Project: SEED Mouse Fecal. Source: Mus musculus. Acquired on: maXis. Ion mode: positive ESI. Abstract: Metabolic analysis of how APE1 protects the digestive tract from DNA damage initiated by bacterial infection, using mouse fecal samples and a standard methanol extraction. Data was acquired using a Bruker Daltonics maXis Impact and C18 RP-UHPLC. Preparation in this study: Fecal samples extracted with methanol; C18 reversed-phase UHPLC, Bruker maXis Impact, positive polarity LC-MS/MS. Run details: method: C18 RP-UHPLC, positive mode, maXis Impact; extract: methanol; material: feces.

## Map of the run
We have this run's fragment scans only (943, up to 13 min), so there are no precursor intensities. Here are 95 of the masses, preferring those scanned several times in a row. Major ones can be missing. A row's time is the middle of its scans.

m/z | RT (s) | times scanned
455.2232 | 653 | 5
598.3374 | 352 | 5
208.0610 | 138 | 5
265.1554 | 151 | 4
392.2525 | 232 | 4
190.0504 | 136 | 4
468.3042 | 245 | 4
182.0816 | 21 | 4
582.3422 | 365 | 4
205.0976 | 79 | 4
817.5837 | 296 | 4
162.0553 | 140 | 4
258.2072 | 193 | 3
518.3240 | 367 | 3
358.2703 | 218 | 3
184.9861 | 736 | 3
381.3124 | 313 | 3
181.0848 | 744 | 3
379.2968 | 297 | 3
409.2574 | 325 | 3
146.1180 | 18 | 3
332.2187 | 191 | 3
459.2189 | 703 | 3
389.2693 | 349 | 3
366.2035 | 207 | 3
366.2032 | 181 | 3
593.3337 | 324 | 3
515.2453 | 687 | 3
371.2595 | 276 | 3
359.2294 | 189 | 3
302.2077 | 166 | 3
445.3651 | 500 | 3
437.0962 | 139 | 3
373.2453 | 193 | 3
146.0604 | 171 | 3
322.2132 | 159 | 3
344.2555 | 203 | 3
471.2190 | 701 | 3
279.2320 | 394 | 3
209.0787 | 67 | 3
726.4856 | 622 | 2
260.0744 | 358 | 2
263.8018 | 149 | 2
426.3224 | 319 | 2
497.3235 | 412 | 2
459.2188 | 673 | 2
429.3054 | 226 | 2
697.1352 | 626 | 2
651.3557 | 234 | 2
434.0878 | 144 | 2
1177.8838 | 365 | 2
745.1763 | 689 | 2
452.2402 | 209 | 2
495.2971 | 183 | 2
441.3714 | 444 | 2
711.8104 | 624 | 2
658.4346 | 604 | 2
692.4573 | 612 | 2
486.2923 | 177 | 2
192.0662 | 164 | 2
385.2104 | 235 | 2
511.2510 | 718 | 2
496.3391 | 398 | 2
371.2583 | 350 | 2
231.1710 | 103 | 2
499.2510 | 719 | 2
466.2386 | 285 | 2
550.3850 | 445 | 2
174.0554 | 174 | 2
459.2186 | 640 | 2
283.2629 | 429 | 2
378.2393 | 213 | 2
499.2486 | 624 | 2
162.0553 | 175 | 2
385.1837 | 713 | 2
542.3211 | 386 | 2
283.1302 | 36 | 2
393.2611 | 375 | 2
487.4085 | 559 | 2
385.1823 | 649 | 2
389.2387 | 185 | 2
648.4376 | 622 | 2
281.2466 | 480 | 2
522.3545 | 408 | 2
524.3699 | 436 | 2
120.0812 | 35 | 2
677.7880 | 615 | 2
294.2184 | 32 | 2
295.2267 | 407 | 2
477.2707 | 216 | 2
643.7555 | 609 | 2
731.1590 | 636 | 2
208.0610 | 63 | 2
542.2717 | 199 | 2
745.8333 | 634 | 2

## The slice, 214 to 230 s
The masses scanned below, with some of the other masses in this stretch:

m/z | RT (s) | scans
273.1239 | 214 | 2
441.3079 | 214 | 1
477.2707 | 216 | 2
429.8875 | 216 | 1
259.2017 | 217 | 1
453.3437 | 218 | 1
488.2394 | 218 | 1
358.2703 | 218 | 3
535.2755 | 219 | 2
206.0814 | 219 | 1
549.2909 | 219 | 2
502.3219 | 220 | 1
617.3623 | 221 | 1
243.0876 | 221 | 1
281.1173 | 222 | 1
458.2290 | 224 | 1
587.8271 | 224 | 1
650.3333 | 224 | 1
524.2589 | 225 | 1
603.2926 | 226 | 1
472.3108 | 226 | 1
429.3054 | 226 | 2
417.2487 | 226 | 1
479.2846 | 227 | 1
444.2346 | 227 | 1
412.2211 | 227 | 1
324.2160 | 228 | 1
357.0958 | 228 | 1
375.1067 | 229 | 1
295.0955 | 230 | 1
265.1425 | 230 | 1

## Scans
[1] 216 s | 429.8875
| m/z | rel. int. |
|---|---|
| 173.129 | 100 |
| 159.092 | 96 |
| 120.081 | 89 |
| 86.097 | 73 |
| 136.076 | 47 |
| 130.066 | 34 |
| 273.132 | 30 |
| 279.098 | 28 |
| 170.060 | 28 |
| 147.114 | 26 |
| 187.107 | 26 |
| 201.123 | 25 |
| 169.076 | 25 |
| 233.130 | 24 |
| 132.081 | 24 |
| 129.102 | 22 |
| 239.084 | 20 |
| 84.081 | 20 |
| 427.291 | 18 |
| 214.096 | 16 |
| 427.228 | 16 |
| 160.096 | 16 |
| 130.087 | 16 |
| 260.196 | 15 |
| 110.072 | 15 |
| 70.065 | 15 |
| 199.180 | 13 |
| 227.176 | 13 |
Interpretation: By mass alone: 132.081 C9H10N+, 130.066 C9H8N+, 120.081 C8H10N+, 86.097 C5H12N+, 84.081 C5H10N+, 70.065 C4H8N+. Possible markers: 130.066 (indole methylene), 120.081 (phenylalanine immonium), 84.081 (lysine or pipecolate immonium). Formula: undetermined. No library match.

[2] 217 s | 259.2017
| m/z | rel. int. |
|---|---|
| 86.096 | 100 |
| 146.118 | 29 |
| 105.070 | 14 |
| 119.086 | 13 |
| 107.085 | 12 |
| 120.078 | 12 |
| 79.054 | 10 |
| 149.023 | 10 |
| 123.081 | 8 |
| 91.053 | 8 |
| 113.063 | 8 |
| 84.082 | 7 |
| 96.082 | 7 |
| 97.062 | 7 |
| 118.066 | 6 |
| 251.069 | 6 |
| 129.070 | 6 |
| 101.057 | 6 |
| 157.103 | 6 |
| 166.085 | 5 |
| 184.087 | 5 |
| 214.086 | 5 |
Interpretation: Ion C13H27N2O3+, likely [M+H]+ of C13H26N2O3; structure open. A better scan would help confirm this.
Annotated peaks: m/z 79.054 C6H7+; m/z 84.082 C5H10N+ (C8H17NO3 lost); m/z 86.096 C5H12N+ (C8H15NO3 lost); m/z 91.053 C7H7+; m/z 96.082 C6H10N+ (C7H17NO3 lost); m/z 105.070 C8H9+; m/z 107.085 C8H11+; m/z 118.066 C8H8N+; m/z 119.086 C9H11+; m/z 123.081 C8H11O+; m/z 129.070 C10H9+; m/z 146.118 C7H16NO2+ (C6H11NO lost)

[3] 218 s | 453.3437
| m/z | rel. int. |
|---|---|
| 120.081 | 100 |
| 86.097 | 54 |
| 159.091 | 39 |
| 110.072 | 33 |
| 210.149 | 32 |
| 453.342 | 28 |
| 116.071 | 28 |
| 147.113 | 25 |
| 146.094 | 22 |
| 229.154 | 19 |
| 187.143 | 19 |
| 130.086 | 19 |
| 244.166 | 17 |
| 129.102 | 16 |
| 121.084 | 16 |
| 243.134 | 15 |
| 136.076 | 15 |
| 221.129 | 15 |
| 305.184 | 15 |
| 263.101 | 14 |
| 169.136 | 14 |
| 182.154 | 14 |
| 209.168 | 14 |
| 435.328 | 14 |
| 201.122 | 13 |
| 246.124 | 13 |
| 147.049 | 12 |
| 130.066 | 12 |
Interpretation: By mass alone: 130.066 C9H8N+, 116.071 C5H10NO2+, 86.097 C5H12N+. Possible markers: 86.097 (leucine or isoleucine immonium). Formula candidates: C24H45N4O4+ 0.09. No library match.

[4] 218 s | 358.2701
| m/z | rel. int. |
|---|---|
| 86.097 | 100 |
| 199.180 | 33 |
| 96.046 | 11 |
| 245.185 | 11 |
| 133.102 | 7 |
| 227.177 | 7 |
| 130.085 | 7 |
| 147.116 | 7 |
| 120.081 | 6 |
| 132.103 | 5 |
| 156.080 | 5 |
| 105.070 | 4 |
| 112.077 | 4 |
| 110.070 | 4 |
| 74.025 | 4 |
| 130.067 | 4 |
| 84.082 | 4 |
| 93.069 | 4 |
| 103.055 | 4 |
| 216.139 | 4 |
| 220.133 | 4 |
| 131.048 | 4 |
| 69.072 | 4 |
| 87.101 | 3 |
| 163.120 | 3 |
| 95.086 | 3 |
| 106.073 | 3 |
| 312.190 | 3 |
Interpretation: Ion C18H36N3O4+, likely [M+H]+ of C18H35N3O4; structure open.
Possible structures for C18H35N3O4 [M+H]+ (probability): Leu-leu-leu, CC(C)CC(N)C(=O)NC(CC(C)C)C(=O)NC(CC(C)C)C(=O)O, p=0.15; Ile-Ile-Ile, CCC(C)C(N)C(=O)NC(C(=O)NC(C(=O)O)C(C)CC)C(C)CC, p=0.04; other, p=0.81
Annotated peaks: m/z 74.025 C2H4NO2+; m/z 86.097 C5H12N+; m/z 96.046 C5H6NO+; m/z 105.070 C8H9+; m/z 112.077 C6H10NO+; m/z 120.081 C8H10N+; m/z 130.085 C6H12NO2+; m/z 132.103 C6H14NO2+; m/z 133.102 C10H13+; m/z 147.116 C11H15+; m/z 156.080 C11H10N+; m/z 199.180 C11H23N2O+ (C7H13NO3 lost); m/z 227.177 C12H23N2O2+ (C6H13NO2 lost); m/z 245.185 C12H25N2O3+ (C6H11NO lost)

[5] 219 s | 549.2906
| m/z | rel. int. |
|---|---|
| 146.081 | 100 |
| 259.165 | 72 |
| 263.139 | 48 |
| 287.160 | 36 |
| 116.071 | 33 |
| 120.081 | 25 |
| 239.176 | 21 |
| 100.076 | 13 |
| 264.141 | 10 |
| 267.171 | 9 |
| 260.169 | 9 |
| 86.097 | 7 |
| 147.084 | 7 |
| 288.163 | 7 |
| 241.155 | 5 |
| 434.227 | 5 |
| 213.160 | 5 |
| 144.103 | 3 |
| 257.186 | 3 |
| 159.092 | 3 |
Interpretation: Best ion formula, uncertain: C27H41N4O8+.
Annotated peaks: m/z 86.097 C5H12N+; m/z 100.076 C5H10NO+; m/z 116.071 C5H10NO2+; m/z 120.081 C8H10N+; m/z 146.081 C6H12NO3+; m/z 213.160 C11H21N2O2+; m/z 239.176 C13H23N2O2+; m/z 241.155 C12H21N2O3+; m/z 259.165 C12H23N2O4+; m/z 263.139 C14H19N2O3+; m/z 267.171 C14H23N2O3+; m/z 287.160 C13H23N2O5+; m/z 434.227 C22H32N3O6+ (C5H9NO2 lost)

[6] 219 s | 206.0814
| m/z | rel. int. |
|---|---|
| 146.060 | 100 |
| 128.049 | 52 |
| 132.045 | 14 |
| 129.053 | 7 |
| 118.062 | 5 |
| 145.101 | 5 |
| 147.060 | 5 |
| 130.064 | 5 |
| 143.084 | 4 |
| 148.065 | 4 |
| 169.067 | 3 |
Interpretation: [M+H]+ of C11H11NO3; best candidate, uncertain: Methyl oxindole-3-acetate, COC(=O)CC1C(=O)Nc2ccccc21.
Possible structures for C11H11NO3 [M+H]+ (probability): Methyl oxindole-3-acetate, COC(=O)CC1C(=O)Nc2ccccc21, p=0.68; 2-(4-oxo-2,3-dihydro-1H-quinolin-2-yl)acetic acid, O=C(O)CC1CC(=O)c2ccccc2N1, p=0.04; other, p=0.28
Annotated peaks: m/z 128.049 C9H6N+ (C2H6O3 lost); m/z 132.045 C8H6NO+ (C3H6O2 lost); m/z 146.060 C9H8NO+ (C2H4O2 lost)

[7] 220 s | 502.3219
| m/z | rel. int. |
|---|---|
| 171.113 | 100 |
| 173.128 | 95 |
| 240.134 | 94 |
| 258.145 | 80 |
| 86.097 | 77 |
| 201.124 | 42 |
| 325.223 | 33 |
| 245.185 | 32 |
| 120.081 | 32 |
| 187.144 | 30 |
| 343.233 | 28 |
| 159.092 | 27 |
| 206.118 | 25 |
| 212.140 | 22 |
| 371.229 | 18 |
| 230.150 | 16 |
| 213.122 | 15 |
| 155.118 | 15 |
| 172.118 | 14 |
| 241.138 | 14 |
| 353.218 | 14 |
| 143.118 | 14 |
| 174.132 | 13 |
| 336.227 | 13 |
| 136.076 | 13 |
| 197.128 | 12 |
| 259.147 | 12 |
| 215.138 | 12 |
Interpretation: Best ion formula, uncertain: C23H44N5O7+.
Annotated peaks: m/z 86.097 C5H12N+; m/z 120.081 C8H10N+; m/z 136.076 C8H10NO+; m/z 143.118 C7H15N2O+; m/z 155.118 C8H15N2O+; m/z 159.092 C10H11N2+; m/z 171.113 C8H15N2O2+; m/z 173.128 C8H17N2O2+; m/z 187.144 C9H19N2O2+; m/z 197.128 C10H17N2O2+; m/z 201.124 C9H17N2O3+; m/z 206.118 C12H16NO2+; m/z 212.140 C10H18N3O2+; m/z 230.150 C10H20N3O3+; m/z 240.134 C11H18N3O3+; m/z 245.185 C12H25N2O3+; m/z 258.145 C11H20N3O4+; m/z 343.233 C16H31N4O4+ (C7H13NO3 lost); m/z 353.218 C17H29N4O4+ (C6H15NO3 lost); m/z 371.229 C17H31N4O5+ (C6H13NO2 lost)

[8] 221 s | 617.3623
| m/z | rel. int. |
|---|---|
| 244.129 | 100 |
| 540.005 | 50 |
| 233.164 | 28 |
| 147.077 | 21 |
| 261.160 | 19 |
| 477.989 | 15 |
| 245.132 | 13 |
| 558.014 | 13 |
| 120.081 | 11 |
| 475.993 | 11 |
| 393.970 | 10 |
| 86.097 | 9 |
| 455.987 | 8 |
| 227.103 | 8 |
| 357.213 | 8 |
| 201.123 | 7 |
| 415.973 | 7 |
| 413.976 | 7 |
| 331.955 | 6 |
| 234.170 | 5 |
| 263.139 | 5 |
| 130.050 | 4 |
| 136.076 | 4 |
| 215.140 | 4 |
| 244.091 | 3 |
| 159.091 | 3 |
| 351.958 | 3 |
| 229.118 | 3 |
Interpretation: Ion C31H49N6O7+, likely [M+H]+ of C31H48N6O7; structure open. Class: Polypeptides.
Annotated peaks: m/z 86.097 C5H12N+; m/z 120.081 C8H10N+; m/z 130.050 C5H8NO3+; m/z 147.077 C5H11N2O3+; m/z 201.123 C9H17N2O3+; m/z 233.164 C14H21N2O+; m/z 244.129 C10H18N3O4+; m/z 261.160 C15H21N2O2+; m/z 263.139 C14H19N2O3+

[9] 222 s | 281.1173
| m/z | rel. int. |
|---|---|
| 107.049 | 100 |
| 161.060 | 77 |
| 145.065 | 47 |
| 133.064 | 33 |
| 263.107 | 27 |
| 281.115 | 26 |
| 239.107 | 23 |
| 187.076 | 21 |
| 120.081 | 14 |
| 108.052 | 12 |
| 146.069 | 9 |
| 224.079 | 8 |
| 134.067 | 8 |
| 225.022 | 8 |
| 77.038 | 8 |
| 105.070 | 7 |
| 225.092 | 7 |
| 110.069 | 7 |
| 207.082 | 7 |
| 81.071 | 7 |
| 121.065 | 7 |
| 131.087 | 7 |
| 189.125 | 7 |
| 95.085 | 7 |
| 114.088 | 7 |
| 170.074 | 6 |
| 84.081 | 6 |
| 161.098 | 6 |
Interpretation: Mass differences fit H2O to 263.107, C2H2O to 239.107. By mass alone: 120.081 C8H10N+, 84.081 C5H10N+, 81.071 C6H9+. Formula: undetermined. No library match.

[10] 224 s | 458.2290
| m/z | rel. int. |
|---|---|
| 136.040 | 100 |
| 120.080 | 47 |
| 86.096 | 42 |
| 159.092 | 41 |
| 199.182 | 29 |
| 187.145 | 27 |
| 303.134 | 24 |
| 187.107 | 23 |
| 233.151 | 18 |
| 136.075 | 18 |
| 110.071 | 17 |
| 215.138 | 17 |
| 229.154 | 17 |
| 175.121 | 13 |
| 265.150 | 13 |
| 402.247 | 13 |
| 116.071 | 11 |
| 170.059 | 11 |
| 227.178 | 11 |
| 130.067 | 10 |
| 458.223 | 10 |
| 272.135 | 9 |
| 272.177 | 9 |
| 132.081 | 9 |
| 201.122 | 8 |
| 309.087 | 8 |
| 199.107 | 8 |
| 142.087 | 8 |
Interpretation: By mass alone: 132.081 C9H10N+, 116.071 C5H10NO2+, 86.096 C5H12N+. Possible markers: 86.096 (leucine or isoleucine immonium). Formula candidates: C24H32N3O6+ 0.19. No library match.

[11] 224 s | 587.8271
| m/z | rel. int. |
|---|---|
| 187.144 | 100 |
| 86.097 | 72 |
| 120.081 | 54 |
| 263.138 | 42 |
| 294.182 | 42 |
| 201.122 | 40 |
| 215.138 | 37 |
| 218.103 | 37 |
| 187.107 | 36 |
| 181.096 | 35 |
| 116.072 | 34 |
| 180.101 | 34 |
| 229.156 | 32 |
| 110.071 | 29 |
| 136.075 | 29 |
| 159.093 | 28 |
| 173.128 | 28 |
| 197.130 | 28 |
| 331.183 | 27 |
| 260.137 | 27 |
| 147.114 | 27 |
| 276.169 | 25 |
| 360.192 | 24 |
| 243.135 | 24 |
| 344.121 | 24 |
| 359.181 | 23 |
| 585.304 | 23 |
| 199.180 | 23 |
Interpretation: By mass alone: 116.072 C5H10NO2+, 86.097 C5H12N+. Possible markers: 86.097 (leucine or isoleucine immonium). Formula: undetermined. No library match.

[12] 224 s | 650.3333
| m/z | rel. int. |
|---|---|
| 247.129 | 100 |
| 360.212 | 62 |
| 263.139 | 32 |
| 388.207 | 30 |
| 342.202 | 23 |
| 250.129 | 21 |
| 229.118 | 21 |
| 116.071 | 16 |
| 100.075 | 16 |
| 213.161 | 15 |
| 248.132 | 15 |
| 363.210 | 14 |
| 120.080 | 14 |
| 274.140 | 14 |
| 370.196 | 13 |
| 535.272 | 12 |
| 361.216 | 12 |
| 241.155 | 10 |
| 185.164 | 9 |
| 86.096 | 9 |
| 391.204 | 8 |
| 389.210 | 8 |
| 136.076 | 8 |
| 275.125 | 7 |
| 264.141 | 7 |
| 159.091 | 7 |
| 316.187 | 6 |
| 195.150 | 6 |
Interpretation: Ion C31H48N5O10+, likely [M+H]+ of C31H47N5O10; structure open.
Annotated peaks: m/z 86.096 C5H12N+; m/z 100.075 C5H10NO+; m/z 116.071 C5H10NO2+; m/z 120.080 C8H10N+; m/z 136.076 C8H10NO+; m/z 159.091 C10H11N2+; m/z 195.150 C11H19N2O+; m/z 213.161 C11H21N2O2+; m/z 229.118 C10H17N2O4+; m/z 241.155 C12H21N2O3+; m/z 247.129 C10H19N2O5+; m/z 263.139 C14H19N2O3+; m/z 274.140 C11H20N3O5+; m/z 275.125 C11H19N2O6+; m/z 316.187 C14H26N3O5+; m/z 391.204 C12H31N4O10+

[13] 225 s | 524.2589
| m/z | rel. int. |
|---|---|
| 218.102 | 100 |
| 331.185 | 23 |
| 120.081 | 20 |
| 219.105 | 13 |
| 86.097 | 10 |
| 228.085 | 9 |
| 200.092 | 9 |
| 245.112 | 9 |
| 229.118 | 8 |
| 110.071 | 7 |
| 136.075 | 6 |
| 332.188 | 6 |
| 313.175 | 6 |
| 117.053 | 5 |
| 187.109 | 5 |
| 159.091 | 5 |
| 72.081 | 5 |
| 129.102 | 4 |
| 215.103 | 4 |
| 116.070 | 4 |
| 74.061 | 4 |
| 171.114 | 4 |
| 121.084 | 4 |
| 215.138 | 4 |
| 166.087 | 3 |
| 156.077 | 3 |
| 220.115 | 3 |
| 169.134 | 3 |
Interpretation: By mass alone: 120.081 C8H10N+, 86.097 C5H12N+. Possible markers: 120.081 (phenylalanine immonium). Formula: undetermined. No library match.

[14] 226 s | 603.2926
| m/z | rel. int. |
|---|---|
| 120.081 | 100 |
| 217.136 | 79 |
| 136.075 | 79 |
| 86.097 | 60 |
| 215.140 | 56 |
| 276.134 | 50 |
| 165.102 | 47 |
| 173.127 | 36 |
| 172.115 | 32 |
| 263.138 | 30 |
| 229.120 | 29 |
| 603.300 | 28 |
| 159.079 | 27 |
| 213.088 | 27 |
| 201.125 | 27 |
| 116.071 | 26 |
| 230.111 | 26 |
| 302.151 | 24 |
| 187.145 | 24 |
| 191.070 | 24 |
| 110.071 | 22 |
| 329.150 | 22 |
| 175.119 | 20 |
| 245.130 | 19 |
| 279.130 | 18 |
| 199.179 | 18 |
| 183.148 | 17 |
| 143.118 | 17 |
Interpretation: By mass alone: 116.071 C5H10NO2+, 86.097 C5H12N+. Possible markers: 86.097 (leucine or isoleucine immonium). Formula: undetermined. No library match.

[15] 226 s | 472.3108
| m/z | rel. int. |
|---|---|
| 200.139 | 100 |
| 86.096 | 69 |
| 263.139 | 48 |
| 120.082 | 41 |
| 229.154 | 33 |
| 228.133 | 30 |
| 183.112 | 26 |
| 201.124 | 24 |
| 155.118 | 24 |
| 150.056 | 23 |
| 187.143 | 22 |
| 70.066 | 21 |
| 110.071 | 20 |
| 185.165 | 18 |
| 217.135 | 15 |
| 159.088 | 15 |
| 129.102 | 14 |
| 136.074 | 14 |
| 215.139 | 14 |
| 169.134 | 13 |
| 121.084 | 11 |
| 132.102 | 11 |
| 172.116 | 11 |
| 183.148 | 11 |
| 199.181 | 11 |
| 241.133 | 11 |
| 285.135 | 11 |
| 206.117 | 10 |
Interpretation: Ion C22H42N5O6+, likely [M+H]+ of C22H41N5O6; structure open.
Annotated peaks: m/z 70.066 C4H8N+; m/z 86.096 C5H12N+; m/z 110.071 C5H8N3+; m/z 120.082 C8H10N+; m/z 129.102 C6H13N2O+; m/z 132.102 C6H14NO2+; m/z 150.056 C8H8NO2+; m/z 155.118 C8H15N2O+; m/z 159.088 C5H11N4O2+; m/z 169.134 C9H17N2O+; m/z 185.165 C10H21N2O+; m/z 199.181 C11H23N2O+; m/z 200.139 C9H18N3O2+; m/z 201.124 C9H17N2O3+; m/z 206.117 C12H16NO2+; m/z 215.139 C10H19N2O3+; m/z 217.135 C13H17N2O+; m/z 228.133 C10H18N3O3+; m/z 229.154 C11H21N2O3+; m/z 241.133 C15H17N2O+; m/z 285.135 C14H21O6+ (C8H21N5 lost)

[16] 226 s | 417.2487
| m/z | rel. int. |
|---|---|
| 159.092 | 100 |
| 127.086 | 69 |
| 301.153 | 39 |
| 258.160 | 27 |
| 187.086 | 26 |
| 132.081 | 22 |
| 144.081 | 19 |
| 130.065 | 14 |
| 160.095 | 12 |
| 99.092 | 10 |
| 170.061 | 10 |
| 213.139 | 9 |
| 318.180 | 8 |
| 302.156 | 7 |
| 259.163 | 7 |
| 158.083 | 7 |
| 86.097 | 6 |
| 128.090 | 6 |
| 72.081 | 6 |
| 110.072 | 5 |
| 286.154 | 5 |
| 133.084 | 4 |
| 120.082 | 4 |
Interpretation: Ion C22H33N4O4+, likely [M+H]+ of C22H32N4O4; structure open.
Possible structures for C22H32N4O4 [M+H]+ (probability): CC(C)CC(NC(=O)C(Cc1c[nH]c2ccccc12)NC(=O)C(N)C(C)C)C(=O)O, p=0.08; CCC(C)C(NC(=O)C(Cc1c[nH]c2ccccc12)NC(=O)C(N)C(C)C)C(=O)O, p=0.05; other, p=0.87
Annotated peaks: m/z 72.081 C4H10N+; m/z 86.097 C5H12N+; m/z 99.092 C5H11N2+; m/z 110.072 C5H8N3+; m/z 127.086 C6H11N2O+; m/z 130.065 C9H8N+; m/z 132.081 C9H10N+; m/z 144.081 C10H10N+; m/z 159.092 C10H11N2+; m/z 170.061 C11H8NO+; m/z 187.086 C11H11N2O+; m/z 213.139 C14H17N2+; m/z 258.160 C15H20N3O+ (C7H13NO3 lost); m/z 286.154 C16H20N3O2+ (C6H13NO2 lost); m/z 301.153 C17H21N2O3+ (C5H12N2O lost); m/z 318.180 C17H24N3O3+ (C5H9NO lost)

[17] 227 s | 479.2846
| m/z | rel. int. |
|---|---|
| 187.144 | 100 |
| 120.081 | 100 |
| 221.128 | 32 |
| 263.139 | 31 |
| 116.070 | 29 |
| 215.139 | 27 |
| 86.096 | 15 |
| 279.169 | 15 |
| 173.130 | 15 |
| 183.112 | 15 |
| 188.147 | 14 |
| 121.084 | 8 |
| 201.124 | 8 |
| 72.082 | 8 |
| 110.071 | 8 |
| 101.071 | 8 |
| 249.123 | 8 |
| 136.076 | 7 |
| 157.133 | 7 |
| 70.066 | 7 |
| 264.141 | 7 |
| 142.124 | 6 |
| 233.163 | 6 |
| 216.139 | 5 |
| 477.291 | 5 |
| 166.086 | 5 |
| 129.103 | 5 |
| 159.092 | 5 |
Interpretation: By mass alone: 116.070 C5H10NO2+, 101.071 C4H9N2O+, 86.096 C5H12N+, 72.082 C4H10N+, 70.066 C4H8N+. Possible markers: 86.096 (leucine or isoleucine immonium). Formula: undetermined. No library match.

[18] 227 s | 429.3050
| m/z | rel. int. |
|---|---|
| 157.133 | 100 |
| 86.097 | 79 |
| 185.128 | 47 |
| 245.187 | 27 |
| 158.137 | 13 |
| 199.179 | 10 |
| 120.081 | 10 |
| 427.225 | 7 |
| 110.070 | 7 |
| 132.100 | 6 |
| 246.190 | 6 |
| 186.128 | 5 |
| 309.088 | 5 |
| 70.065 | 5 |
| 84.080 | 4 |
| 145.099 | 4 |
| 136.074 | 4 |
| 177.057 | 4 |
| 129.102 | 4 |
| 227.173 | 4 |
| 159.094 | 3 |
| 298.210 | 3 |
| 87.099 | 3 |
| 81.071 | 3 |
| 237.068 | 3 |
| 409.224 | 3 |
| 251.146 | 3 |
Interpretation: Ion C21H41N4O5+, likely [M+H]+ of C21H40N4O5; structure open.
Annotated peaks: m/z 70.065 C4H8N+; m/z 84.080 C5H10N+; m/z 86.097 C5H12N+; m/z 110.070 C5H8N3+; m/z 120.081 C8H10N+; m/z 157.133 C8H17N2O+; m/z 185.128 C9H17N2O2+; m/z 245.187 C12H25N2O3+ (C9H16N2O2 lost)

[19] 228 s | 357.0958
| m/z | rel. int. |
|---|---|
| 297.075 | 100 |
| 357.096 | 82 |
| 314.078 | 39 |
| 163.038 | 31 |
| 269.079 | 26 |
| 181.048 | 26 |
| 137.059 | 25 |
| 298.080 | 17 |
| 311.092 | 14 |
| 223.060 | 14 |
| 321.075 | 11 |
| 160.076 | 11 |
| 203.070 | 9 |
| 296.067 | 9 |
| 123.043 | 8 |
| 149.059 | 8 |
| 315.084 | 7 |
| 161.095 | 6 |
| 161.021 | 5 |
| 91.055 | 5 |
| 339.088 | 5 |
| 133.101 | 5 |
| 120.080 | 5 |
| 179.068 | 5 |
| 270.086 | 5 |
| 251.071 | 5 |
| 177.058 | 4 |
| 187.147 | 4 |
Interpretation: Composition C19H17O7+; not identified further.
Annotated peaks: m/z 91.055 C7H7+; m/z 123.043 C7H7O2+; m/z 137.059 C8H9O2+; m/z 149.059 C9H9O2+; m/z 161.095 C11H13O+ (C8H4O6 lost); m/z 163.038 C9H7O3+ (C10H10O4 lost); m/z 181.048 C9H9O4+ (C10H8O3 lost); m/z 203.070 C12H11O3+ (C7H6O4 lost); m/z 223.060 C11H11O5+ (C8H6O2 lost); m/z 251.071 C16H11O3+ (C3H6O4 lost); m/z 269.079 C16H13O4+ (C3H4O3 lost); m/z 297.075 C17H13O5+ (C2H4O2 lost); m/z 311.092 C18H15O5+ (CH2O2 lost); m/z 321.075 C19H13O5+ (2 H2O lost); m/z 339.088 C19H15O6+ (H2O lost); m/z 357.096 C19H17O7+ (precursor)

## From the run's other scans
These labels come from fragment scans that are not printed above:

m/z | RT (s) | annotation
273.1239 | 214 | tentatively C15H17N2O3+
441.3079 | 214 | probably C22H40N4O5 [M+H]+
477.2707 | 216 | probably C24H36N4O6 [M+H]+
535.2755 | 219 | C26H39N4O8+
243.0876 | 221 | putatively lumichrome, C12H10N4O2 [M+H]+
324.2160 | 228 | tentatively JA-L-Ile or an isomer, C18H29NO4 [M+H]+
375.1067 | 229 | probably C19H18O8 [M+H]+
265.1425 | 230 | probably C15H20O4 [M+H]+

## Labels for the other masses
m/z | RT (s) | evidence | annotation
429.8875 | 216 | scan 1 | unknown
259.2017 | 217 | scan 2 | probably C13H26N2O3 [M+H]+
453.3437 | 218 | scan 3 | unknown
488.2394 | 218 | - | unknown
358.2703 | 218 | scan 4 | probably C18H35N3O4 [M+H]+
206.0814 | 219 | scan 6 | tentatively Methyl oxindole-3-acetate, C11H11NO3 [M+H]+
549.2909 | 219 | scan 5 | tentatively C27H41N4O8+
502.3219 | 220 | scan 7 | tentatively C23H44N5O7+
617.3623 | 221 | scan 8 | probably C31H48N6O7 [M+H]+
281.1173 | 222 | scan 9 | unknown
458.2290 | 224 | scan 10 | unknown
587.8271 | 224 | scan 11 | unknown
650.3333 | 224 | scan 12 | probably C31H47N5O10 [M+H]+
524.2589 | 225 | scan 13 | unknown
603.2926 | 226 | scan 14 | unknown
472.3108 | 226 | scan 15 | probably C22H41N5O6 [M+H]+
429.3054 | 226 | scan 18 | probably C21H40N4O5 [M+H]+
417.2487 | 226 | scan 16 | probably C22H32N4O4 [M+H]+
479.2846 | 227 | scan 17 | unknown
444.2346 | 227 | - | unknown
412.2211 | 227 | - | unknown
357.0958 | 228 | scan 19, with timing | probably [M+H-H2O]+ of the molecule that gives 375.1067 (C19H18O8)
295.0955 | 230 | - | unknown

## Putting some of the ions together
- At 229 s, 2 masses probably come from one molecule, C19H18O8: 375.1067 [M+H]+ and 357.0958 [M+H-H2O]+.